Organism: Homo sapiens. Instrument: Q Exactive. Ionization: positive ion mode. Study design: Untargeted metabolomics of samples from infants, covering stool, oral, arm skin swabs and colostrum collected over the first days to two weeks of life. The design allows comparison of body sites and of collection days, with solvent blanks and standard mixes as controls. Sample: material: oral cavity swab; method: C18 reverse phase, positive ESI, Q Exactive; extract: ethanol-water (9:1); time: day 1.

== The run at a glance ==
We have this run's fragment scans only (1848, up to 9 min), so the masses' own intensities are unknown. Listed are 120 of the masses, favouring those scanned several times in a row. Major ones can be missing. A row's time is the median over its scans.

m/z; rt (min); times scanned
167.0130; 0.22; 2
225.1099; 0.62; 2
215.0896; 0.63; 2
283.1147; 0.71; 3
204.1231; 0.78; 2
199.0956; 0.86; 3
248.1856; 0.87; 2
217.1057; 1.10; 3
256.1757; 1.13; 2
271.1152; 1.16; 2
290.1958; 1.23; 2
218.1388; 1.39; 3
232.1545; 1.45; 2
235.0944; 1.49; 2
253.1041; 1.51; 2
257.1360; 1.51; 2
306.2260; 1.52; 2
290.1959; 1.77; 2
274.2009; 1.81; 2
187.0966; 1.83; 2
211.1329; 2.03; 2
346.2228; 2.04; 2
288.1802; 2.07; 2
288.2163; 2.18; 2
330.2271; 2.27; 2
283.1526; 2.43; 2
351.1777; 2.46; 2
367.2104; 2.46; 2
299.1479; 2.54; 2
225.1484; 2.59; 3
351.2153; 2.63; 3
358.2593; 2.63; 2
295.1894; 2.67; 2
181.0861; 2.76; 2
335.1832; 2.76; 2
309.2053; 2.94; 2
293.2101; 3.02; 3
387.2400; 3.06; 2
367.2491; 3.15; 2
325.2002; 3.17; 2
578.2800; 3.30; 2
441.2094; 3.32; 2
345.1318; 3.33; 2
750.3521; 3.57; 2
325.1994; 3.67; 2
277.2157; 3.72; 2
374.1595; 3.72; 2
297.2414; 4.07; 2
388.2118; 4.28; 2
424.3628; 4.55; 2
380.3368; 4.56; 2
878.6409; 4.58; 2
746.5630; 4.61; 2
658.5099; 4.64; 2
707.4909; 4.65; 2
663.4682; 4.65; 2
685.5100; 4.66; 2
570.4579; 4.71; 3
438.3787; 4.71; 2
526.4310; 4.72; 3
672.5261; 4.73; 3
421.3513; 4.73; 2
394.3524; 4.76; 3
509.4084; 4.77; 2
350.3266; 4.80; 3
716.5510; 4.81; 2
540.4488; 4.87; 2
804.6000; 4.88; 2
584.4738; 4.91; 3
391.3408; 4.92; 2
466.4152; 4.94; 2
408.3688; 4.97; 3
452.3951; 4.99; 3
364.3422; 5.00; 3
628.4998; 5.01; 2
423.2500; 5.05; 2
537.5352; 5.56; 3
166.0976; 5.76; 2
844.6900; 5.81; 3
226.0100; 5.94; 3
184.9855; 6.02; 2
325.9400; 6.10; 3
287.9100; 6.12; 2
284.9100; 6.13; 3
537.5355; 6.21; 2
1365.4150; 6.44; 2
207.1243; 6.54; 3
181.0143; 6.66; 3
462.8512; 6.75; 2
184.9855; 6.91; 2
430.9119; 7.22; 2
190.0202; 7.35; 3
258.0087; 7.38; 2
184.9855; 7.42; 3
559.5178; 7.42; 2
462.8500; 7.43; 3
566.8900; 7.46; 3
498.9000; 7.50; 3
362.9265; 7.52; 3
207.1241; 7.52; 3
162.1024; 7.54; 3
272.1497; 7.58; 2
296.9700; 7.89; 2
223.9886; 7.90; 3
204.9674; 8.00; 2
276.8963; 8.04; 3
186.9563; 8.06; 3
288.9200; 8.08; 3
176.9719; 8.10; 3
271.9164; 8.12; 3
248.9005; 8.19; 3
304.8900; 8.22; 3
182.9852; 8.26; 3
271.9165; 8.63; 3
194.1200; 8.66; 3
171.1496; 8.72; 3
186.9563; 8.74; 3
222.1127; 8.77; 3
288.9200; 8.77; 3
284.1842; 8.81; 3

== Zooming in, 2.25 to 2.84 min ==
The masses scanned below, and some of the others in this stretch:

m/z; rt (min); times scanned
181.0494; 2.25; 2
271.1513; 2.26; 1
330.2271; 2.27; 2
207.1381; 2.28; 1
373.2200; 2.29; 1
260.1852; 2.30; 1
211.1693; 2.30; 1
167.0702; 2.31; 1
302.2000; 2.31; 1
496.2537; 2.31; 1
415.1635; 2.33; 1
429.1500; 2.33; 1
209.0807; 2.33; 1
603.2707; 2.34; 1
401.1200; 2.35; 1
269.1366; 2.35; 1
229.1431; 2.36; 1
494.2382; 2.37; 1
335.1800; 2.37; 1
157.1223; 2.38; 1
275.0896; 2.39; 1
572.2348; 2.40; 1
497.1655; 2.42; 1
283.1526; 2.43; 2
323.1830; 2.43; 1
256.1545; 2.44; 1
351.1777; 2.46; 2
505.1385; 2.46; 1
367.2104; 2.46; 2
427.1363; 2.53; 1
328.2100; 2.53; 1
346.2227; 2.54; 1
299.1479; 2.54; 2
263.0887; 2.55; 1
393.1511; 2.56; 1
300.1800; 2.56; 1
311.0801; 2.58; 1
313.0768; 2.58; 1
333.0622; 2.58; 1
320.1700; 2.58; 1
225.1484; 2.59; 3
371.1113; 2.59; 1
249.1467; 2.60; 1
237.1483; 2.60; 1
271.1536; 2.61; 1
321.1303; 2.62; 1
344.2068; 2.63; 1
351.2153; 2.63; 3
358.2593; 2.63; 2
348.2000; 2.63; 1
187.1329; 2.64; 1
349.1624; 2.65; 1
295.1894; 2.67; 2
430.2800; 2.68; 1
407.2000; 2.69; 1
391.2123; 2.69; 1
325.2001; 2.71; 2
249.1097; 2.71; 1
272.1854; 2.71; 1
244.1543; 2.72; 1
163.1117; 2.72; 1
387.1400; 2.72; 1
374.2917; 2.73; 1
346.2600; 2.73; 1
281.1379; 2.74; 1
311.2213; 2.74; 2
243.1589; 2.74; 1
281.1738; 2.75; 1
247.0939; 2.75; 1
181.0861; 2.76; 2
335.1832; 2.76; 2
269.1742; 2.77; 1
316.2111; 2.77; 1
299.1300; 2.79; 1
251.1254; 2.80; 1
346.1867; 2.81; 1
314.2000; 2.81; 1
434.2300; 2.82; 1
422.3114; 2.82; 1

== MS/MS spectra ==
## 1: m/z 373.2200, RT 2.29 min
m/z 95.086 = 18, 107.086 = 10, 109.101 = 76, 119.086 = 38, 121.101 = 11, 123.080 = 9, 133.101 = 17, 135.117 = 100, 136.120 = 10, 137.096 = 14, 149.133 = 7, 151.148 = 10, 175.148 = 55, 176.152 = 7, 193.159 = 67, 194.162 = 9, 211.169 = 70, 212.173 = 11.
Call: Likely formula C19H32O7 ([M+H]+, ion C19H33O7+). Estimated probability 0.98. Likely class: Fatty Acyls.
Possible structures for C19H32O7 [M+H]+ (probability): CC1=CC(=O)CC(C)(C)C1CCC(C)OC1OC(CO)C(O)C(O)C1O, p=0.12; none of these, p=0.88
Assigned peaks: 211.169 C13H23O2+; 193.159 C13H21O+; 175.148 C13H19+; 151.148 C11H19+; 149.133 C11H17+; 137.096 C9H13O+; 135.117 C10H15+; 133.101 C10H13+; 123.080 C8H11O+; 121.101 C9H13+; 119.086 C9H11+; 109.101 C8H13+; 107.086 C8H11+; 95.086 C7H11+

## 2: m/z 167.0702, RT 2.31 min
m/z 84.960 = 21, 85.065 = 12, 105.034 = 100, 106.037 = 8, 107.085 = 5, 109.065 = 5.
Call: Tentatively 2-Hydroxyethyl benzoate, O=C(OCCO)c1ccccc1 or a related isomer (C9H10O3, [M+H]+). Estimated probability 0.50.
Possible structures for C9H10O3 [M+H]+ (probability): 2-Hydroxyethyl benzoate, O=C(OCCO)c1ccccc1, p=0.18; none of these, p=0.82
Assigned peaks: 109.065 C7H9O+ (C2H2O2 lost); 105.034 C7H5O+ (C2H6O2 lost); 85.065 C5H9O+ (C4H2O2 lost)

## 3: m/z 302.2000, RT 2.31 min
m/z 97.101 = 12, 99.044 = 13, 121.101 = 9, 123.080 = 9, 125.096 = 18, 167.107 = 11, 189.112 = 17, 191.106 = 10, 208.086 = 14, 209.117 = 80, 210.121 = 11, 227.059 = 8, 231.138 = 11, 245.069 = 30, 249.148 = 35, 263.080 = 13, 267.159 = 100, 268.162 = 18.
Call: Small ions: 121.101 C9H13+, 97.101 C7H13+.

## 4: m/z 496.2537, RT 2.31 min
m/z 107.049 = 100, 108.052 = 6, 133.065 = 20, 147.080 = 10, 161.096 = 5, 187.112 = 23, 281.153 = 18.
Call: Tentatively OCC1OC(OC(CCc2ccc(O)cc2)CC(O)CCc2ccc(O)cc2)C(O)C(O)C1O or a related isomer (C25H34O9, [M+NH4]+). Estimated probability 0.52.
Assigned peaks: 187.112 C13H15O+; 161.096 C11H13O+; 147.080 C10H11O+; 133.065 C9H9O+; 107.049 C7H7O+

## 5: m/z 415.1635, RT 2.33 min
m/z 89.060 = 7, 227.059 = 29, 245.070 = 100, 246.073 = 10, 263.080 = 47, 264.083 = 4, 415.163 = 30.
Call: Small ions: 89.060 C4H9O2+. Candidate ion formulas, none certain: C16H33O8P2+, score 0.09.

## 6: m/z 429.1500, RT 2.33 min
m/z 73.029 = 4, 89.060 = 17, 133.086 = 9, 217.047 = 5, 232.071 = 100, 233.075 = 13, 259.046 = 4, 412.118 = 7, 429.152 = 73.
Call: Likely formula C21H26O8 ([M+Na]+, ion C21H26NaO8+). Estimated probability 0.92.
Possible structures for C21H26O8 [M+Na]+ (probability): COc1cc(C(O)C(CO)Oc2c(OC)cc(C=CCO)cc2OC)ccc1O, p=0.45; COc1cc(C(O)C(C)Oc2c(OC)cc(C=CCO)cc2OC)cc(O)c1O (in silico), p=0.03; none of these, p=0.52
Assigned peaks: 429.152 precursor; 259.046 C10H11O8+; 232.071 C11H13NaO4+•; 217.047 C10H10NaO4+; 133.086 C6H13O3+; 89.060 C4H9O2+; 73.029 C3H5O2+

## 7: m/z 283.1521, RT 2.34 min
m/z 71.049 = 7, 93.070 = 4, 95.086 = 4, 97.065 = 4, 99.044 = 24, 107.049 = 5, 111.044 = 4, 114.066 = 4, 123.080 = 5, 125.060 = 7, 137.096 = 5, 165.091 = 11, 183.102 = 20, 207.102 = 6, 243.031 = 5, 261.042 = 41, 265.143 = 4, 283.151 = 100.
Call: Small ions: 95.086 C7H11+, 93.070 C7H9+.

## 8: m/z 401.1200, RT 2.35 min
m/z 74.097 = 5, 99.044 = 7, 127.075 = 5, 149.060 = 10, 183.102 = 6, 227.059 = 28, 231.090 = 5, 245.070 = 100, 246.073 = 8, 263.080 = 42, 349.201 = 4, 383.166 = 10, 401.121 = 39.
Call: Ion formula probably C19H22NaO8+. A better scan would help confirm this. Some main peaks are unassigned, so the spectrum may be mixed.

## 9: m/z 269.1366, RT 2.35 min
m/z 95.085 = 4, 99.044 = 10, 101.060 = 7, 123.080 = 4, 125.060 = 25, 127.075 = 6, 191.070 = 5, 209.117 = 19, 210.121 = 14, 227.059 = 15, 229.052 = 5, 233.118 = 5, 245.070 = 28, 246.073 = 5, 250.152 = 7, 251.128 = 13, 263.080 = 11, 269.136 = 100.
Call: Mass differences fit C2H4O2 to 209.117. Small ions: 95.085 C7H11+.

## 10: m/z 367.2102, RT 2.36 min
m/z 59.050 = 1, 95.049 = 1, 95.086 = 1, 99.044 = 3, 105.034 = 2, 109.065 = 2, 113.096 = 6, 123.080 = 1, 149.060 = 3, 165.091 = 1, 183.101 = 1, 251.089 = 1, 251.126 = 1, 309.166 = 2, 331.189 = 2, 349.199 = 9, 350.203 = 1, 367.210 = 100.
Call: Ion formula probably C20H31O6+. Estimated probability 0.59.
Assigned peaks: 367.210 precursor; 349.199 C20H29O5+ (H2O lost); 331.189 C20H27O4+ (2 H2O lost); 183.101 C10H15O3+; 165.091 C10H13O2+; 149.060 C9H9O2+; 123.080 C8H11O+; 113.096 C7H13O+; 109.065 C7H9O+; 105.034 C7H5O+; 99.044 C5H7O2+; 95.086 C7H11+; 95.049 C6H7O+; 59.050 C3H7O+

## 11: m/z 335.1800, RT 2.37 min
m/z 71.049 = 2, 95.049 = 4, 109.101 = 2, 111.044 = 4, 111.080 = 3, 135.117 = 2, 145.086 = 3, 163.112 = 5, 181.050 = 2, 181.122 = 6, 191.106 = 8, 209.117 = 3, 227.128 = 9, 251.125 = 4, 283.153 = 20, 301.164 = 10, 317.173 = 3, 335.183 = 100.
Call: Ion formula probably C17H28NaO5+. A better scan would help confirm this. Estimated probability 0.73.
Assigned peaks: 335.183 precursor; 317.173 C17H26NaO4+ (H2O lost); 251.125 C12H20NaO4+ (C5H8O lost); 227.128 C12H19O4+; 209.117 C12H17O3+; 191.106 C12H15O2+; 181.122 C11H17O2+; 181.050 C9H9O4+; 163.112 C11H15O+; 145.086 C7H13O3+; 135.117 C10H15+; 111.080 C7H11O+; 111.044 C6H7O2+; 109.101 C8H13+; 95.049 C6H7O+; 71.049 C4H7O+

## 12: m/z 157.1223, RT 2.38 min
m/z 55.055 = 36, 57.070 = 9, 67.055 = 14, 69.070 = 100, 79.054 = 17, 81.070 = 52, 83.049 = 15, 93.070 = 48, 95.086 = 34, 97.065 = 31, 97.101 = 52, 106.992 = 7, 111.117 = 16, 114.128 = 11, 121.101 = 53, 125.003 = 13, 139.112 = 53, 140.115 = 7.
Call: Likely formula C9H16O2 ([M+H]+, ion C9H17O2+). Estimated probability 0.97.
Possible structures for C9H16O2 [M+H]+ (probability): Delta-nonalactone, CCCCC1CCCC(=O)O1, p=0.14; -Nonanolactone, CCCCCC1CCC(=O)O1, p=0.05; 3-Methyl-4-octanolide, CCCCC1OC(=O)CC1C, p=0.04; none of these, p=0.77
Assigned peaks: 139.112 C9H15O+ (H2O lost); 121.101 C9H13+ (2 H2O lost); 111.117 C8H15+ (CH2O2 lost); 97.101 C7H13+ (C2H4O2 lost); 97.065 C6H9O+ (C3H8O lost); 95.086 C7H11+ (C2H6O2 lost); 93.070 C7H9+; 83.049 C5H7O+ (C4H10O lost); 81.070 C6H9+ (C3H8O2 lost); 79.054 C6H7+; 69.070 C5H9+ (C4H8O2 lost); 67.055 C5H7+ (C4H10O2 lost); 57.070 C4H9+; 55.055 C4H7+

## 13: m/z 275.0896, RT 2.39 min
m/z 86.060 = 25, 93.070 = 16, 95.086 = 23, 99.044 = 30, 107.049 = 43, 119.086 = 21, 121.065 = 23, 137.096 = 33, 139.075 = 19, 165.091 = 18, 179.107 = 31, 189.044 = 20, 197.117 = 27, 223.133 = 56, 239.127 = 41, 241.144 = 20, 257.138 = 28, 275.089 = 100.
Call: Small ions: 119.086 C9H11+, 95.086 C7H11+, 93.070 C7H9+, 86.060 C4H8NO+.

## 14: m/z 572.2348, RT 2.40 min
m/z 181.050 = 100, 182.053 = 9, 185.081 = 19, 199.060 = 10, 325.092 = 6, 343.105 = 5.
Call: Likely formula C26H34O13 ([M+NH4]+, ion C26H38NO13+). Estimated probability 0.98. Likely class: Tannins.
Possible structures for C26H34O13 [M+NH4]+ (probability): COc1cc(C(=O)OCC2OC(Oc3c(OC)cc(CCCO)cc3OC)C(O)C(O)C2O)cc(OC)c1O (in silico), p=0.08; COc1cc(C(=O)OCC2OC(Oc3c(OC)cc(CC(C)O)cc3OC)C(O)C(O)C2O)cc(OC)c1O (in silico), p=0.03; none of these, p=0.89
Assigned peaks: 343.105 C15H19O9+; 325.092 C15H17O8+; 199.060 C9H11O5+; 185.081 C9H13O4+; 181.050 C9H9O4+

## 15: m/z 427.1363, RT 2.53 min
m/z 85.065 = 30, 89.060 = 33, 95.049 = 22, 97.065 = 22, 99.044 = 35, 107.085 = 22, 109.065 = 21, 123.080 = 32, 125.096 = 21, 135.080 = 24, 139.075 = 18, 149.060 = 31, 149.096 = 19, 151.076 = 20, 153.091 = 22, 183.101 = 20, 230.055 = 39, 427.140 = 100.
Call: Likely formula C21H24O8 ([M+Na]+, ion C21H24NaO8+). A better scan would help confirm this. Estimated probability 0.91.
Assigned peaks: 427.140 precursor; 230.055 C11H11NaO4+•; 183.101 C10H15O3+; 153.091 C9H13O2+; 151.076 C9H11O2+; 149.096 C10H13O+; 149.060 C9H9O2+; 139.075 C8H11O2+; 135.080 C9H11O+; 125.096 C8H13O+; 123.080 C8H11O+; 109.065 C7H9O+; 107.085 C8H11+; 99.044 C5H7O2+; 97.065 C6H9O+; 95.049 C6H7O+; 89.060 C4H9O2+; 85.065 C5H9O+

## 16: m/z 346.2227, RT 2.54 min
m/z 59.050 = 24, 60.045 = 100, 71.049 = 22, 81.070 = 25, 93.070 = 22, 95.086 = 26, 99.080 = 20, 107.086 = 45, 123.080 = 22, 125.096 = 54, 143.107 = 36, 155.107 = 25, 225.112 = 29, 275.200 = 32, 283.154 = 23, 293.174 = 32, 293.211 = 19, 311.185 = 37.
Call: Ion formula probably C17H32NO6+. A better scan would help confirm this. Estimated probability 0.80.
Assigned peaks: 311.185 C17H27O5+ (H2O + NH3 lost); 293.174 C17H25O4+ (2 H2O + NH3 lost); 283.154 C15H23O5+; 155.107 C9H15O2+; 143.107 C8H15O2+; 125.096 C8H13O+; 123.080 C8H11O+; 107.086 C8H11+; 99.080 C6H11O+; 95.086 C7H11+; 93.070 C7H9+; 81.070 C6H9+; 71.049 C4H7O+; 59.050 C3H7O+

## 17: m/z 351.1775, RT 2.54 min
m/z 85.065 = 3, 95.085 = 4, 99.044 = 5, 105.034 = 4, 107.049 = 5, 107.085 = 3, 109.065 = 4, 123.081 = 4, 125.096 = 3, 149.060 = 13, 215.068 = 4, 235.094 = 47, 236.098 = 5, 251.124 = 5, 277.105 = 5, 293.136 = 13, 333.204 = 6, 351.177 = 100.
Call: Likely formula C17H28O6 ([M+Na]+, ion C17H28NaO6+). Estimated probability 0.82.
Assigned peaks: 351.177 precursor; 293.136 C14H22NaO5+ (C3H6O lost); 277.105 C13H18NaO5+ (C4H10O lost); 251.124 C12H20NaO4+; 235.094 C11H16NaO4+; 149.060 C9H9O2+; 125.096 C8H13O+; 123.081 C8H11O+; 109.065 C7H9O+; 107.085 C8H11+; 107.049 C7H7O+; 105.034 C7H5O+; 99.044 C5H7O2+; 95.085 C7H11+; 85.065 C5H9O+

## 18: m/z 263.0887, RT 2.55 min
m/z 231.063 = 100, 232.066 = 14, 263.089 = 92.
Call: Likely formula C12H16O5 ([M+Na]+, ion C12H16NaO5+). Estimated probability 0.97.
Assigned peaks: 263.089 precursor; 231.063 C11H12NaO4+ (CH4O lost)

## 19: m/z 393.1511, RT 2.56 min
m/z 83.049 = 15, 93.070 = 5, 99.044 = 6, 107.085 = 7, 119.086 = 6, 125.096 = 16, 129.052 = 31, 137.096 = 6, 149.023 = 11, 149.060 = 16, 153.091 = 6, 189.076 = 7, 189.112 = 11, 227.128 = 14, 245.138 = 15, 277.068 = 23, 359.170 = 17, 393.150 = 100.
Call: Likely formula C18H26O8 ([M+Na]+, ion C18H26NaO8+). A better scan would help confirm this. Estimated probability 0.89.
Possible structures for C18H26O8 [M+Na]+ (probability): CCOCCOCCOC(=O)c1ccccc1C(=O)OCCOCCO (in silico), p=0.14; none of these, p=0.86
Assigned peaks: 393.150 precursor; 277.068 C12H14NaO6+; 245.138 C12H21O5+; 227.128 C12H19O4+; 189.112 C9H17O4+; 189.076 C8H13O5+; 153.091 C9H13O2+; 149.060 C9H9O2+; 149.023 C8H5O3+; 137.096 C9H13O+; 129.052 C4H10NaO3+; 125.096 C8H13O+; 119.086 C9H11+; 107.085 C8H11+; 99.044 C5H7O2+; 93.070 C7H9+; 83.049 C5H7O+

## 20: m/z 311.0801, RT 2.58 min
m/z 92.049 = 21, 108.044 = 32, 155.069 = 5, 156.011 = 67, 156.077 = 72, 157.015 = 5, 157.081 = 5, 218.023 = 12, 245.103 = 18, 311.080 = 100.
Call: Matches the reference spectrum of Sulfadimethoxine. Formula C12H14N4O4S, ion [M+H]+, structure COc1cc(NS(=O)(=O)c2ccc(N)cc2)nc(OC)n1. Could also be Sulfadoxine (COc1ncnc(NS(=O)(=O)c2ccc(N)cc2)c1OC).
Assigned peaks: 311.080 precursor; 245.103 C12H13N4O2+ (H2O2S lost); 218.023 C6H8N3O4S+ (C6H7N lost); 156.077 C6H10N3O2+; 156.011 C6H6NO2S+; 108.044 C6H6NO+; 92.049 C6H6N+

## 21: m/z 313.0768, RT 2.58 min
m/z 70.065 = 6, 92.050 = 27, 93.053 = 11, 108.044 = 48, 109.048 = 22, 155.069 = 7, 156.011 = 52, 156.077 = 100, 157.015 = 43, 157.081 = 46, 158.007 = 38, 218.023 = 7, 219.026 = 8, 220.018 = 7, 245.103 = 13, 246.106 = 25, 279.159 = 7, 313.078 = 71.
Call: Small ions: 92.050 C6H6N+, 70.065 C4H8N+.

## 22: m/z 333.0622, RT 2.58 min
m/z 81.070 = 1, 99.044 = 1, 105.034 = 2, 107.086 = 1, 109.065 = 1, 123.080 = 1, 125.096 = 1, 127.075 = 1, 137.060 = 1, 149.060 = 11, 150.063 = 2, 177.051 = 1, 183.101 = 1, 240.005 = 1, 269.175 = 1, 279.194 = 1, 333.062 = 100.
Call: Appears at about the same time as scan 20, and together they fit one molecule, C12H14N4O4S, as [M+H]+ there and [M+Na]+ here. Tentatively Sulfadimethoxine, COc1cc(NS(=O)(=O)c2ccc(N)cc2)nc(OC)n1 (C12H14N4O4S, [M+Na]+). Estimated probability 0.65. Likely class: Benzene and substituted derivatives. This ion alone may not settle the call.
Assigned peaks: 333.062 precursor; 240.005 C6H7N3NaO4S+ (C6H7N lost); 149.060 C9H9O2+; 137.060 C8H9O2+; 127.075 C7H11O2+; 125.096 C8H13O+; 123.080 C8H11O+; 109.065 C7H9O+; 107.086 C8H11+; 105.034 C7H5O+; 99.044 C5H7O2+; 81.070 C6H9+

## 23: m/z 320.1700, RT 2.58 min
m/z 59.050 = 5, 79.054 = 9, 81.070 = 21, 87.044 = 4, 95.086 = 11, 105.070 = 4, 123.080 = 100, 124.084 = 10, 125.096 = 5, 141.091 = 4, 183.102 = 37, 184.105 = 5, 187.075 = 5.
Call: Likely formula C14H22O7 ([M+NH4]+, ion C14H26NO7+). Estimated probability 0.99.
Possible structures for C14H22O7 [M+NH4]+ (probability): (3,4-diacetyloxy-5,6-dimethyloxan-2-yl)methyl acetate, CC(=O)OCC1OC(C)C(C)C(OC(C)=O)C1OC(C)=O, p=0.10; CC(=O)OCC1OC(C)C(OC(C)=O)C(OC(C)=O)C1C, p=0.03; none of these, p=0.87
Assigned peaks: 187.075 C12H11O2+; 183.102 C10H15O3+; 141.091 C8H13O2+; 125.096 C8H13O+; 123.080 C8H11O+; 105.070 C8H9+; 95.086 C7H11+; 87.044 C4H7O2+; 81.070 C6H9+; 79.054 C6H7+; 59.050 C3H7O+

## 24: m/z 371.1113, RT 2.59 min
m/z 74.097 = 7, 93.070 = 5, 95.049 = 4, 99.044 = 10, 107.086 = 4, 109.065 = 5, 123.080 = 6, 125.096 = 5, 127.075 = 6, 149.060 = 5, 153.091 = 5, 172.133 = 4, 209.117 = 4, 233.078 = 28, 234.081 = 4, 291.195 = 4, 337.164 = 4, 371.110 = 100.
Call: Likely formula C18H20O7 ([M+Na]+, ion C18H20NaO7+). Estimated probability 0.87.
Assigned peaks: 371.110 precursor; 233.078 C11H14NaO4+; 209.117 C12H17O3+; 153.091 C9H13O2+; 149.060 C9H9O2+; 127.075 C7H11O2+; 125.096 C8H13O+; 123.080 C8H11O+; 109.065 C7H9O+; 107.086 C8H11+; 99.044 C5H7O2+; 95.049 C6H7O+; 93.070 C7H9+

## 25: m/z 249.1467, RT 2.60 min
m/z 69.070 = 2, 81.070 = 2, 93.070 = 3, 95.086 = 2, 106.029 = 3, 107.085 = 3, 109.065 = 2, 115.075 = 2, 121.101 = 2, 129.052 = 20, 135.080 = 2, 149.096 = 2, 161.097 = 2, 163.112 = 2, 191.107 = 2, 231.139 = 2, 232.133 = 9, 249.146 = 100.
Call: Small ions: 121.101 C9H13+, 107.085 C8H11+, 95.086 C7H11+, 93.070 C7H9+, 81.070 C6H9+, 69.070 C5H9+.

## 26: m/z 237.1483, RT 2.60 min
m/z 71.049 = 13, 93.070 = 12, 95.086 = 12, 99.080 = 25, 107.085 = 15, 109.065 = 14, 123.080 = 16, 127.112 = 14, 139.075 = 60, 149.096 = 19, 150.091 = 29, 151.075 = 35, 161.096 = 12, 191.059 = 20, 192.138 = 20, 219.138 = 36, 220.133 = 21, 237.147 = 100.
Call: Likely formula C14H20O3 ([M+H]+, ion C14H21O3+). Estimated probability 0.86.
Assigned peaks: 237.147 precursor; 219.138 C14H19O2+ (H2O lost); 161.096 C11H13O+ (C3H8O2 lost); 151.075 C9H11O2+ (C5H10O lost); 149.096 C10H13O+ (C4H8O2 lost); 139.075 C8H11O2+ (C6H10O lost); 127.112 C8H15O+; 123.080 C8H11O+; 109.065 C7H9O+; 107.085 C8H11+; 99.080 C6H11O+; 95.086 C7H11+; 93.070 C7H9+; 71.049 C4H7O+

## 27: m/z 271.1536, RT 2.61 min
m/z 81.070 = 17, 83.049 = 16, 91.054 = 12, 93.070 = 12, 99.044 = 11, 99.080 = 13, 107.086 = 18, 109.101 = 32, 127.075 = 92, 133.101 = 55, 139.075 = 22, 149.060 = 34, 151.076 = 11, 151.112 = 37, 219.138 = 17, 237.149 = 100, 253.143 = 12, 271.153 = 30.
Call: Ion formula probably C14H23O5+. A better scan would help confirm this. Estimated probability 0.71.
Assigned peaks: 271.153 precursor; 253.143 C14H21O4+ (H2O lost); 151.112 C10H15O+; 151.076 C9H11O2+; 149.060 C9H9O2+; 139.075 C8H11O2+; 133.101 C10H13+; 127.075 C7H11O2+; 109.101 C8H13+; 107.086 C8H11+; 99.080 C6H11O+; 99.044 C5H7O2+; 93.070 C7H9+; 91.054 C7H7+; 83.049 C5H7O+; 81.070 C6H9+

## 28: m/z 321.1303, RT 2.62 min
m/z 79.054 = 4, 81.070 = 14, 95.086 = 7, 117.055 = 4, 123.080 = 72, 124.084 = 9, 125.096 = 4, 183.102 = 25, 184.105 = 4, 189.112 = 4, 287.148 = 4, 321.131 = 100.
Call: Likely formula C15H22O6 ([M+Na]+, ion C15H22NaO6+). Estimated probability 0.79.
Assigned peaks: 321.131 precursor; 189.112 C9H17O4+; 183.102 C10H15O3+; 125.096 C8H13O+; 123.080 C8H11O+; 117.055 C5H9O3+; 95.086 C7H11+; 81.070 C6H9+; 79.054 C6H7+

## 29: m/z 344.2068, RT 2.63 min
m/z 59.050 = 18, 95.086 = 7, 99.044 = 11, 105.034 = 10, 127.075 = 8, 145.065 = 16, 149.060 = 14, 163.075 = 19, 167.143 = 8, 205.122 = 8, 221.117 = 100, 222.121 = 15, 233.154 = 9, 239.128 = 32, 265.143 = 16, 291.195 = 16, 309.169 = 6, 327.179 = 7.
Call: Likely formula C17H26O6 ([M+NH4]+, ion C17H30NO6+). A better scan would help confirm this. Estimated probability 0.82.
Assigned peaks: 327.179 C17H27O6+ (NH3 lost); 309.169 C17H25O5+ (H2O + NH3 lost); 265.143 C15H21O4+; 239.128 C13H19O4+; 233.154 C15H21O2+; 167.143 C11H19O+; 163.075 C10H11O2+; 149.060 C9H9O2+; 145.065 C10H9O+; 127.075 C7H11O2+; 105.034 C7H5O+; 99.044 C5H7O2+; 95.086 C7H11+; 59.050 C3H7O+

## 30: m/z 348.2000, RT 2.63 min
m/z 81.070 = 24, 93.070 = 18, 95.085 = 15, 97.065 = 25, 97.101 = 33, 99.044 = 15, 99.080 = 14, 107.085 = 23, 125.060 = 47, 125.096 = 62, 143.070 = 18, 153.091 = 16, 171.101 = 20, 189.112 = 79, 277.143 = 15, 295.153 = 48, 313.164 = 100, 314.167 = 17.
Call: Ion formula probably C16H30NO7+.
Assigned peaks: 313.164 C16H25O6+ (H2O + NH3 lost); 295.153 C16H23O5+ (2 H2O + NH3 lost); 277.143 C16H21O4+; 189.112 C9H17O4+; 171.101 C9H15O3+; 153.091 C9H13O2+; 143.070 C7H11O3+; 125.096 C8H13O+; 125.060 C7H9O2+; 107.085 C8H11+; 99.080 C6H11O+; 99.044 C5H7O2+; 97.101 C7H13+; 97.065 C6H9O+; 95.085 C7H11+; 93.070 C7H9+; 81.070 C6H9+

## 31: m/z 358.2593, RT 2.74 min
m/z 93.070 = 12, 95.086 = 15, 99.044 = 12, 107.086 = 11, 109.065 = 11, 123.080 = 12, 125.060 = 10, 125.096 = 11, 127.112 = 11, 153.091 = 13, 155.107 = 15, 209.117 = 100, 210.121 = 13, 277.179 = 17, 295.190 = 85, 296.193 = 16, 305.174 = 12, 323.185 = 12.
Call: Likely formula C19H32O5 ([M+NH4]+, ion C19H36NO5+). A better scan would help confirm this. Estimated probability 0.81.
Assigned peaks: 295.190 C17H27O4+; 277.179 C17H25O3+; 155.107 C9H15O2+; 153.091 C9H13O2+; 127.112 C8H15O+; 125.096 C8H13O+; 125.060 C7H9O2+; 123.080 C8H11O+; 109.065 C7H9O+; 107.086 C8H11+; 99.044 C5H7O2+; 95.086 C7H11+; 93.070 C7H9+

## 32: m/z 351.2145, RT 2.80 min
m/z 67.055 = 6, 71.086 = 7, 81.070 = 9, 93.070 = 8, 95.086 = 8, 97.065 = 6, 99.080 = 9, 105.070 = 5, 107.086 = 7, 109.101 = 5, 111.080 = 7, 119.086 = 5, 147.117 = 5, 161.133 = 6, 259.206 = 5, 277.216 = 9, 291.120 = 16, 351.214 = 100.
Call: Ion formula probably C20H31O5+. A better scan would help confirm this. Estimated probability 0.75.
Assigned peaks: 351.214 precursor; 277.216 C18H29O2+ (C2H2O3 lost); 259.206 C18H27O+ (C2H4O4 lost); 161.133 C12H17+; 147.117 C11H15+; 119.086 C9H11+; 111.080 C7H11O+; 109.101 C8H13+; 107.086 C8H11+; 105.070 C8H9+; 99.080 C6H11O+; 97.065 C6H9O+; 95.086 C7H11+; 93.070 C7H9+; 81.070 C6H9+; 71.086 C5H11+; 67.055 C5H7+

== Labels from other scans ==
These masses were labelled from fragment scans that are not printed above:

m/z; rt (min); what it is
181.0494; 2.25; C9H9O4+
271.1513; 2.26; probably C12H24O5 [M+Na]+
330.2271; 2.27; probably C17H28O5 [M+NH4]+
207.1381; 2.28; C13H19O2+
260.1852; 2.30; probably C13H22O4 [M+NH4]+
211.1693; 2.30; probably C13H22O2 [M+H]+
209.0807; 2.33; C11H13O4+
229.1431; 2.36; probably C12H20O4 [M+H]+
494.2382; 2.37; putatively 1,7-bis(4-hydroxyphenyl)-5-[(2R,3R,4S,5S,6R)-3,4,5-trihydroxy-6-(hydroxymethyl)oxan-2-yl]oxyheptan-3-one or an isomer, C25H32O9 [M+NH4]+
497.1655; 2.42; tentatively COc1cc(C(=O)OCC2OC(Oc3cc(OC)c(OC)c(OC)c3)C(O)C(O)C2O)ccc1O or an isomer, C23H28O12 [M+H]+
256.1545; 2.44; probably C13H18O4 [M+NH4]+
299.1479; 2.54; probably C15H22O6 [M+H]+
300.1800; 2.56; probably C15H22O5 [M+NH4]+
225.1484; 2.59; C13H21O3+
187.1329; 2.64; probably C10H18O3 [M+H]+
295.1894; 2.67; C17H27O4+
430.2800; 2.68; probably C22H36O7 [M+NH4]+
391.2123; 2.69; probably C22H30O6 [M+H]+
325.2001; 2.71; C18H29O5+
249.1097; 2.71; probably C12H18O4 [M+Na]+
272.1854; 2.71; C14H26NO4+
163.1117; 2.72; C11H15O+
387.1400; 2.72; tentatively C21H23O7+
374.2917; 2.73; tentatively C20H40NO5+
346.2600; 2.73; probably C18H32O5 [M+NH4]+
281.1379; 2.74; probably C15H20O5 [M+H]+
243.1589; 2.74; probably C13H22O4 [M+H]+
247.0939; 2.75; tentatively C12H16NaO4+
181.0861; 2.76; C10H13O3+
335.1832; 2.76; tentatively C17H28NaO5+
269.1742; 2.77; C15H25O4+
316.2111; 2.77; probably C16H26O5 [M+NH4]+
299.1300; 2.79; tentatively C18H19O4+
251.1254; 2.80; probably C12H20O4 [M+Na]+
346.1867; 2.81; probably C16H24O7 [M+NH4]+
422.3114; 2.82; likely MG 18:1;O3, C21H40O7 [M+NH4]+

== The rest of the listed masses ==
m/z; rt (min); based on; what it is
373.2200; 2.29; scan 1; probably C19H32O7 [M+H]+
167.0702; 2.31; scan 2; tentatively 2-Hydroxyethyl benzoate or an isomer, C9H10O3 [M+H]+, usually a lab contaminant
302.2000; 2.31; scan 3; unknown
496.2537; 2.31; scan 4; tentatively OCC1OC(OC(CCc2ccc(O)cc2)CC(O)CCc2ccc(O)cc2)C(O)C(O)C1O or an isomer, C25H34O9 [M+NH4]+
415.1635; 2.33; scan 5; unknown
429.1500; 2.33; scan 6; probably C21H26O8 [M+Na]+
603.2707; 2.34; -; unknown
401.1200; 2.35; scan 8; tentatively C19H22NaO8+ (the spectrum may be mixed)
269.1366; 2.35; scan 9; unknown
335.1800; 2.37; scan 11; tentatively C17H28NaO5+
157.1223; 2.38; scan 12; probably C9H16O2 [M+H]+
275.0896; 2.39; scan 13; unknown
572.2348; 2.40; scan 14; probably C26H34O13 [M+NH4]+
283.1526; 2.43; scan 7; unknown
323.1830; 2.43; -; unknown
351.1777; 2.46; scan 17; probably C17H28O6 [M+Na]+
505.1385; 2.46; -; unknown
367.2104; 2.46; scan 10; tentatively C20H31O6+
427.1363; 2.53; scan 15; probably C21H24O8 [M+Na]+
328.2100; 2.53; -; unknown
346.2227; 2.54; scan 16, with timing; probably [M+NH4]+ of the molecule that gives 351.1777 (C17H28O6)
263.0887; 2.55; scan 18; probably C12H16O5 [M+Na]+
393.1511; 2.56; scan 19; probably C18H26O8 [M+Na]+
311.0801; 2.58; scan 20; putatively Sulfadimethoxine or an isomer, C12H14N4O4S [M+H]+, often an added standard
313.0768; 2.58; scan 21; unknown
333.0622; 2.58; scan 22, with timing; probably [M+Na]+ of the molecule that gives 311.0801 (putatively Sulfadimethoxine or an isomer), often an added standard
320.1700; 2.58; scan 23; probably C14H22O7 [M+NH4]+
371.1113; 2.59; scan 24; probably C18H20O7 [M+Na]+
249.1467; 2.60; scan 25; unknown
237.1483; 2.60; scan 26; probably C14H20O3 [M+H]+
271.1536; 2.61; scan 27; tentatively C14H23O5+
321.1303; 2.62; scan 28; probably C15H22O6 [M+Na]+
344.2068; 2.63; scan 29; probably C17H26O6 [M+NH4]+
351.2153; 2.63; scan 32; tentatively C20H31O5+
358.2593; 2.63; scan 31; probably C19H32O5 [M+NH4]+
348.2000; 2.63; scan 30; tentatively C16H30NO7+
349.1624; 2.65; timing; probably [M+Na]+ of the molecule that gives 344.2068 (C17H26O6)
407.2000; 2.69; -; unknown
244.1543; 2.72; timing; probably [M+NH4]+ of the molecule that gives 249.1097 (C12H18O4)
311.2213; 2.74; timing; probably [M+H-H2O]+ of the molecule that gives 346.2600 (C18H32O5)
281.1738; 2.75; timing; probably [M+H-H2O]+ of the molecule that gives 316.2111 (C16H26O5)
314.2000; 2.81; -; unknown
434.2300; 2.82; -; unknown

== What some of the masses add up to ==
- At 2.46 min, 2 masses probably come from one molecule, C17H28O6: 351.1777 [M+Na]+ and 346.2227 [M+NH4]+.
- At 2.58 min, 2 masses probably come from one molecule, putatively Sulfadimethoxine or an isomer (C12H14N4O4S), often an added standard: 311.0801 [M+H]+ and 333.0622 [M+Na]+.
- At 2.63 min, 2 masses probably come from one molecule, C17H26O6: 344.2068 [M+NH4]+ and 349.1624 [M+Na]+.
- At 2.71 min, 2 masses probably come from one molecule, C12H18O4: 249.1097 [M+Na]+ and 244.1543 [M+NH4]+.
- At 2.73 min, 2 masses probably come from one molecule, C18H32O5: 346.2600 [M+NH4]+ and 311.2213 [M+H-H2O]+.
- At 2.77 min, 2 masses probably come from one molecule, C16H26O5: 316.2111 [M+NH4]+ and 281.1738 [M+H-H2O]+.